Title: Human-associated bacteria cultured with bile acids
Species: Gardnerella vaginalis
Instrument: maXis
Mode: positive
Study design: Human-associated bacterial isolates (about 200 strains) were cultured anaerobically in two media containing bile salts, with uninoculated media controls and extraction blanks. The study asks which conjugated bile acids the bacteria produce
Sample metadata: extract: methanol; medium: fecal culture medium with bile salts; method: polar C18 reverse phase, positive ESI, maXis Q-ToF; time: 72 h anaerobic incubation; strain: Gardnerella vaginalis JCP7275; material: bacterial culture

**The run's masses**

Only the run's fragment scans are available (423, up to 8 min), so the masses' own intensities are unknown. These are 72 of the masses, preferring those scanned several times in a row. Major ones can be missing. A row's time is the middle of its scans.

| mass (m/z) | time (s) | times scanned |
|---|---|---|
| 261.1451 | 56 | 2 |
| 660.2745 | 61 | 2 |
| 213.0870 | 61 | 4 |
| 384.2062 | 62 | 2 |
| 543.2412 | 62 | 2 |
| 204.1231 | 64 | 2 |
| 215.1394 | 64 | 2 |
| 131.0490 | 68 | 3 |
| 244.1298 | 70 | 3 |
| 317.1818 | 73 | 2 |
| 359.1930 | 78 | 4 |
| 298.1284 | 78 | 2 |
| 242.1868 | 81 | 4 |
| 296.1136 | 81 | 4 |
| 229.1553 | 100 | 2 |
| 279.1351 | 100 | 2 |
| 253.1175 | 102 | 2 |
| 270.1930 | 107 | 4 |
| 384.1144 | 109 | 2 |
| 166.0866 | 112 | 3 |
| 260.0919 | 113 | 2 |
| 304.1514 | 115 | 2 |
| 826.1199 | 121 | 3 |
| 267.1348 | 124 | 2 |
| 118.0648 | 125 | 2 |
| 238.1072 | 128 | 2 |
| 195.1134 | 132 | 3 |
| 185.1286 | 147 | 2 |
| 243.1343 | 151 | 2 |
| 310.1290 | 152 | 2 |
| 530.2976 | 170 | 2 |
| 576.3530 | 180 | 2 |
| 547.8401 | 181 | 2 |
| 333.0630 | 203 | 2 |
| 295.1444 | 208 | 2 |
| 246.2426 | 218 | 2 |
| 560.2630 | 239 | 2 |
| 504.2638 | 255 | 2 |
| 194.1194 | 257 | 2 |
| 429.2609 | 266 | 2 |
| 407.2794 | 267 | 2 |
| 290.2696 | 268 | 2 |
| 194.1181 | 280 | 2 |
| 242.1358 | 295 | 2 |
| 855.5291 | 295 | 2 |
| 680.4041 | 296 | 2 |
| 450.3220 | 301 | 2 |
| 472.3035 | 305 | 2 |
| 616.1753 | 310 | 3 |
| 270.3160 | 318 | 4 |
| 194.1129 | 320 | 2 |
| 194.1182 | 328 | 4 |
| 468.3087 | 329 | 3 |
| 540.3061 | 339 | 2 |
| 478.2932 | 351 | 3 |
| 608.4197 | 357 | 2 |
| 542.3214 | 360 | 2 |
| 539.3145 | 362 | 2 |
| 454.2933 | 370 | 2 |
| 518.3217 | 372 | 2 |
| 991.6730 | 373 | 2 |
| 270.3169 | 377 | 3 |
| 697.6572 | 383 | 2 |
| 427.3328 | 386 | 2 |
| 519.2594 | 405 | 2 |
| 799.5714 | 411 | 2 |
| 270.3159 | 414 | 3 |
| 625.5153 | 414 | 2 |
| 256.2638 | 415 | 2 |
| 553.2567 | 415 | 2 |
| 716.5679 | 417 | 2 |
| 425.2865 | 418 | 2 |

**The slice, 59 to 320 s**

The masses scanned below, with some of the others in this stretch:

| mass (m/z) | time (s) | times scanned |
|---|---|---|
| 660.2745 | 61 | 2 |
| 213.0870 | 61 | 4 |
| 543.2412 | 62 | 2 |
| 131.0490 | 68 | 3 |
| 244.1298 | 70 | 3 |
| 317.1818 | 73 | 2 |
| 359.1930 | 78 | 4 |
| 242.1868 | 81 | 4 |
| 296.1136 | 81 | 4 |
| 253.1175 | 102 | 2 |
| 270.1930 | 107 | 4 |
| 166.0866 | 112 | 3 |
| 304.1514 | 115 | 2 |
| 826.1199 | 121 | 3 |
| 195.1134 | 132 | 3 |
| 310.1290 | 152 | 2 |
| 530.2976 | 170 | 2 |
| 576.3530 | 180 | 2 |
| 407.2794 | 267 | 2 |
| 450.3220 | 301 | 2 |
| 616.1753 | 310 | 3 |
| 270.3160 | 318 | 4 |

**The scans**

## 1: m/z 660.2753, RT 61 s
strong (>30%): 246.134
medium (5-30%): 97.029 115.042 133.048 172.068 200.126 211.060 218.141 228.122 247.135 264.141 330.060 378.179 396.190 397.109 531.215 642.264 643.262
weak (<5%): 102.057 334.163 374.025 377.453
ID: Formula only (level 4): C31H36F3N7O6, [M+H]+.
Annotated peaks: 642.264 C31H35F3N7O5+ (loss of H2O)

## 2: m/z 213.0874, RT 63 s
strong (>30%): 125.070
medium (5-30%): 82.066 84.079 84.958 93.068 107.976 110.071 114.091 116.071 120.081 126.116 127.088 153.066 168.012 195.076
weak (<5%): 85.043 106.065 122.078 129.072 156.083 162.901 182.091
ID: Composition C9H13N2O4+; not identified further. Estimated probability 0.91.
Annotated peaks: 195.076 C9H11N2O3+ (loss of H2O); 153.066 C7H9N2O2+ (loss of C2H4O2); 125.070 C6H9N2O+ (loss of C3H4O3); 120.081 C8H10N+ (loss of CH3NO4); 116.071 C5H10NO2+ (loss of C4H3NO2); 114.091 C6H12NO+ (loss of C3HNO3); 82.066 C5H8N+

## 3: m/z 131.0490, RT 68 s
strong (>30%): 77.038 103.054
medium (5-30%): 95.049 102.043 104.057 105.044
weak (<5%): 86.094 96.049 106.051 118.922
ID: Composition C9H7O+; not identified further. Estimated probability 1.00.
Annotated peaks: 103.054 C8H7+ (loss of CO); 77.038 C6H5+ (loss of C3H2O)

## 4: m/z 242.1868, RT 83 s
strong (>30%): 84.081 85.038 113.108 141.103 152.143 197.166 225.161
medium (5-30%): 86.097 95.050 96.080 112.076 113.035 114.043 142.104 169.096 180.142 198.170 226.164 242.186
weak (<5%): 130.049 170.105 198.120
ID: C12H24N3O2+; most likely C12H23N3O2 as [M+H]+. No structure assigned. Estimated probability 0.72.
Possible structures for C12H23N3O2 [M+H]+ (probability): 3-(4-aminobutyl)-6-(2-methylpropyl)piperazine-2,5-dione, CC(C)CC1NC(=O)C(CCCCN)NC1=O: 0.40; 3-(4-aminobutyl)-6-[(2S)-butan-2-yl]piperazine-2,5-dione, CCC(C)C1NC(=O)C(CCCCN)NC1=O (in silico): 0.10; other: 0.50
Annotated peaks: 242.186 C12H24N3O2+ (precursor); 225.161 C12H21N2O2+ (loss of NH3); 197.166 C11H21N2O+ (loss of CH3NO); 169.096 C8H13N2O2+ (loss of C4H11N); 152.143 C10H18N+ (loss of C2H6N2O2); 141.103 C7H13N2O+; 113.035 C4H5N2O2+; 112.076 C6H10NO+; 96.080 C6H10N+; 86.097 C5H12N+; 84.081 C5H10N+

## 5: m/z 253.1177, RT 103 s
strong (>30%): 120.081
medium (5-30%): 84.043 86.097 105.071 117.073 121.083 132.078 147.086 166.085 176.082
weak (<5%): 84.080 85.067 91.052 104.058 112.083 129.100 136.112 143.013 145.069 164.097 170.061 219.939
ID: C12H17N2O4+; most likely C12H16N2O4 as [M+H]+. No structure assigned. Estimated probability 0.92. Likely class: Carboxylic acids and derivatives.
Possible structures for C12H16N2O4 [M+H]+ (probability): Ser-phe, NC(CO)C(=O)NC(Cc1ccccc1)C(=O)O: 0.10; other: 0.90
Annotated peaks: 120.081 C8H10N+; 86.097 C5H12N+; 84.080 C5H10N+

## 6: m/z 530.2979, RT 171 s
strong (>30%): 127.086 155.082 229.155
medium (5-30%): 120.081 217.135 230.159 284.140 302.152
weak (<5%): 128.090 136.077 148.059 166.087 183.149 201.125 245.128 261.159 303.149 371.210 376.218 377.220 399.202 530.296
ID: C27H40N5O6+; most likely C27H39N5O6 as [M+H]+. No structure assigned. Estimated probability 0.96. Likely class: Polypeptides.
Possible structures for C27H39N5O6 [M+H]+ (probability): CCC(C)C(NC(=O)C1CCCN1C(=O)C(Cc1ccccc1)NC(=O)C1CCCN1C(=O)CN)C(=O)O: 0.49; CC(C)CC(NC(=O)C1CCCN1C(=O)C(Cc1ccccc1)NC(=O)C1CCCN1C(=O)CN)C(=O)O: 0.21; other: 0.30
Annotated peaks: 530.296 C27H40N5O6+ (precursor); 245.128 C14H17N2O2+; 229.155 C11H21N2O3+; 217.135 C13H17N2O+; 155.082 C7H11N2O2+; 127.086 C6H11N2O+; 120.081 C8H10N+

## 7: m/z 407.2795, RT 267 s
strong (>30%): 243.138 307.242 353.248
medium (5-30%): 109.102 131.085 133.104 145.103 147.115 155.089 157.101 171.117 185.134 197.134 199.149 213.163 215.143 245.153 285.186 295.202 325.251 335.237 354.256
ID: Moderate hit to 3-alpha-7-beta-12-keto, C1(O)CCC2(C)C(C1)CC(O)C1C2CC(=O)C2(C)C(C(C)CCC(=O)O)CCC12; C24H38O5 as [M+H]+. The formula is firmer than the structure. (Steroids and steroid derivatives).
Annotated peaks: 353.248 C24H33O2+ (loss of 3 H2O); 335.237 C24H31O+; 325.251 C23H33O+; 307.242 C23H31+; 245.153 C16H21O2+; 215.143 C15H19O+; 213.163 C16H21+; 199.149 C15H19+; 171.117 C13H15+; 157.101 C12H13+; 131.085 C10H11+; 109.102 C8H13+

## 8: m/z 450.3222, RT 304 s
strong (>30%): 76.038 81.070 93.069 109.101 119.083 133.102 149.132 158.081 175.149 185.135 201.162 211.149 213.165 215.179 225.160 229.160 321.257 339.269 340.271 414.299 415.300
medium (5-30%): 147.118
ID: [M+H]+ of C26H43NO5. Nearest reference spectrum glycodeoxycholic acid, CC(CCC(=O)NCC(=O)O)C1CCC2C3CCC4CC(O)CCC4(C)C3CC(O)C12C; the fit is partial, so an isomer is as likely. The isomer Glycoursodeoxycholic acid (CC(CCC(=O)NCC(=O)O)C1CCC2C3C(O)CC4CC(O)CCC4(C)C3CCC12C) fits about as well. Compound class: Steroids and steroid derivatives.
Annotated peaks: 414.299 C26H40NO3+ (loss of 2 H2O); 339.269 C24H35O+; 321.257 C24H33+; 229.160 C16H21O+; 215.179 C16H23+; 213.165 C16H21+; 211.149 C16H19+; 175.149 C13H19+; 158.081 C7H12NO3+; 149.132 C11H17+; 133.102 C10H13+; 109.101 C8H13+; 93.069 C7H9+; 81.070 C6H9+

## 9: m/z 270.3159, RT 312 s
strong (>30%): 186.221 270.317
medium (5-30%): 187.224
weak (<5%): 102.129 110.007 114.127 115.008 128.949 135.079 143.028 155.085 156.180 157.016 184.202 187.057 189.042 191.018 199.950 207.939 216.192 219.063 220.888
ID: Composition C18H40N+; not identified further. Estimated probability 0.97. Likely class: Organonitrogen compounds.
Annotated peaks: 270.317 C18H40N+ (precursor); 186.221 C12H28N+ (loss of C6H12)

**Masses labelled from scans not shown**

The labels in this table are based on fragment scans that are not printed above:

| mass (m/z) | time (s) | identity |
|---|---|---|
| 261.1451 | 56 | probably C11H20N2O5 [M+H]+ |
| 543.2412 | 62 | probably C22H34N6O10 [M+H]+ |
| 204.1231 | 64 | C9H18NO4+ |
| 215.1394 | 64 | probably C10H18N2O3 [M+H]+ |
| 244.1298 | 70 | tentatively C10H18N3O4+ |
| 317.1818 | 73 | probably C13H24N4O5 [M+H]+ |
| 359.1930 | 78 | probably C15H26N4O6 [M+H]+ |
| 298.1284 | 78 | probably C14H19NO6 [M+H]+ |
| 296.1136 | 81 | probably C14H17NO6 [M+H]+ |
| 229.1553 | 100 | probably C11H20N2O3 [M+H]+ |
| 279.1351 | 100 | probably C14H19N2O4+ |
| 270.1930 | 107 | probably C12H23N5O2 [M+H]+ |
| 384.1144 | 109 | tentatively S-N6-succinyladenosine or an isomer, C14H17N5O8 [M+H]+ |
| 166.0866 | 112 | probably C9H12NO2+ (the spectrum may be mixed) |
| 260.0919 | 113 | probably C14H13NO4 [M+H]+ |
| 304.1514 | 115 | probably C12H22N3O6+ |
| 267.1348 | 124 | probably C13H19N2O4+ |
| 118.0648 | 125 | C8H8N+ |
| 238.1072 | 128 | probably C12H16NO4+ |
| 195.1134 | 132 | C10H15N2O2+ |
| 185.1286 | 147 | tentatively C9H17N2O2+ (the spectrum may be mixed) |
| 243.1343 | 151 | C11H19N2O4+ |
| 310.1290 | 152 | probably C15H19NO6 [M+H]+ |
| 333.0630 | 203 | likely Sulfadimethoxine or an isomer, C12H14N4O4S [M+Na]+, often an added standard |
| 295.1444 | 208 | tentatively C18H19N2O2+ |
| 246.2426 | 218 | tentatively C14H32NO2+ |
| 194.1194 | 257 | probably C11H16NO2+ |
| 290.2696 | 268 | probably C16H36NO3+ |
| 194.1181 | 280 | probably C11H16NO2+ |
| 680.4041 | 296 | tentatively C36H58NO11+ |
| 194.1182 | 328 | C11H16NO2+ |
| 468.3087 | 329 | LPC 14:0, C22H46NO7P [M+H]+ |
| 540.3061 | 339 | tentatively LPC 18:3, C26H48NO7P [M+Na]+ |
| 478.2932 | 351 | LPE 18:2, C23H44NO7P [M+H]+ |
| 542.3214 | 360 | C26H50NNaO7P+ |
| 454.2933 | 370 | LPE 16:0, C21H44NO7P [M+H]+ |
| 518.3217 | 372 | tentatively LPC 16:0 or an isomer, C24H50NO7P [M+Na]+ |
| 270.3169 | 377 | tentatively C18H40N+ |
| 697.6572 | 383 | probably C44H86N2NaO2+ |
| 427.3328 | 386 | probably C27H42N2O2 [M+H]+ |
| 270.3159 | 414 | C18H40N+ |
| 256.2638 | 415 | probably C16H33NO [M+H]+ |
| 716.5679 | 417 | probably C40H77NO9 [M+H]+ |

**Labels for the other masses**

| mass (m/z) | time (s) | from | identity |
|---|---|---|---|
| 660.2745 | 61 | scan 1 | probably C31H36F3N7O6 [M+H]+ |
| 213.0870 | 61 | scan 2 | C9H13N2O4+ |
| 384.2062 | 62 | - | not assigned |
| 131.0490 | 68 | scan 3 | C9H7O+ |
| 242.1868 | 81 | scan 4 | probably C12H23N3O2 [M+H]+ |
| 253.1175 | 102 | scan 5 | probably C12H16N2O4 [M+H]+ |
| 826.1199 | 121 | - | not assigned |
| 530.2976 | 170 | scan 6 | probably C27H39N5O6 [M+H]+ |
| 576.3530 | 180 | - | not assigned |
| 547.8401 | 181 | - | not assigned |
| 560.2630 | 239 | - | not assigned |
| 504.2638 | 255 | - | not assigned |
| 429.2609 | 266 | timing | probably [M+Na]+ of the molecule that gives 407.2794 (tentatively 3-alpha-7-beta-12-keto or an isomer) |
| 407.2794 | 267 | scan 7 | tentatively 3-alpha-7-beta-12-keto or an isomer, C24H38O5 [M+H]+ |
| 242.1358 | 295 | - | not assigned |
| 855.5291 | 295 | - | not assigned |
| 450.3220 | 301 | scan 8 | tentatively glycodeoxycholic acid or an isomer, C26H43NO5 [M+H]+ |
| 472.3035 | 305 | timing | probably [M+Na]+ of the molecule that gives 450.3220 (tentatively glycodeoxycholic acid or an isomer) |
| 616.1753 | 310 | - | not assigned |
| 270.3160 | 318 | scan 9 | C18H40N+ |
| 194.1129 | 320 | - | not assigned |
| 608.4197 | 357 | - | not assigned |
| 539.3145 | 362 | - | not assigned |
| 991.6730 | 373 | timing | probably [2M+H]+ of the molecule that gives 518.3217 (tentatively LPC 16:0 or an isomer) |
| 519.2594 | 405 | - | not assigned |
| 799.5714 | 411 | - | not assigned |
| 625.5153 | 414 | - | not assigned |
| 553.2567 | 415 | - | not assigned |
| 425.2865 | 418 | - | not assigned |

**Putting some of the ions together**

- At 267 s, 2 masses probably come from one molecule, tentatively 3-alpha-7-beta-12-keto or an isomer (C24H38O5): 407.2794 [M+H]+ and 429.2609 [M+Na]+.
- At 301 s, 2 masses probably come from one molecule, tentatively glycodeoxycholic acid or an isomer (C26H43NO5): 450.3220 [M+H]+ and 472.3035 [M+Na]+.
- At 372 s, 2 masses probably come from one molecule, tentatively LPC 16:0 or an isomer (C24H50NO7P): 518.3217 [M+Na]+ and 991.6730 [2M+H]+.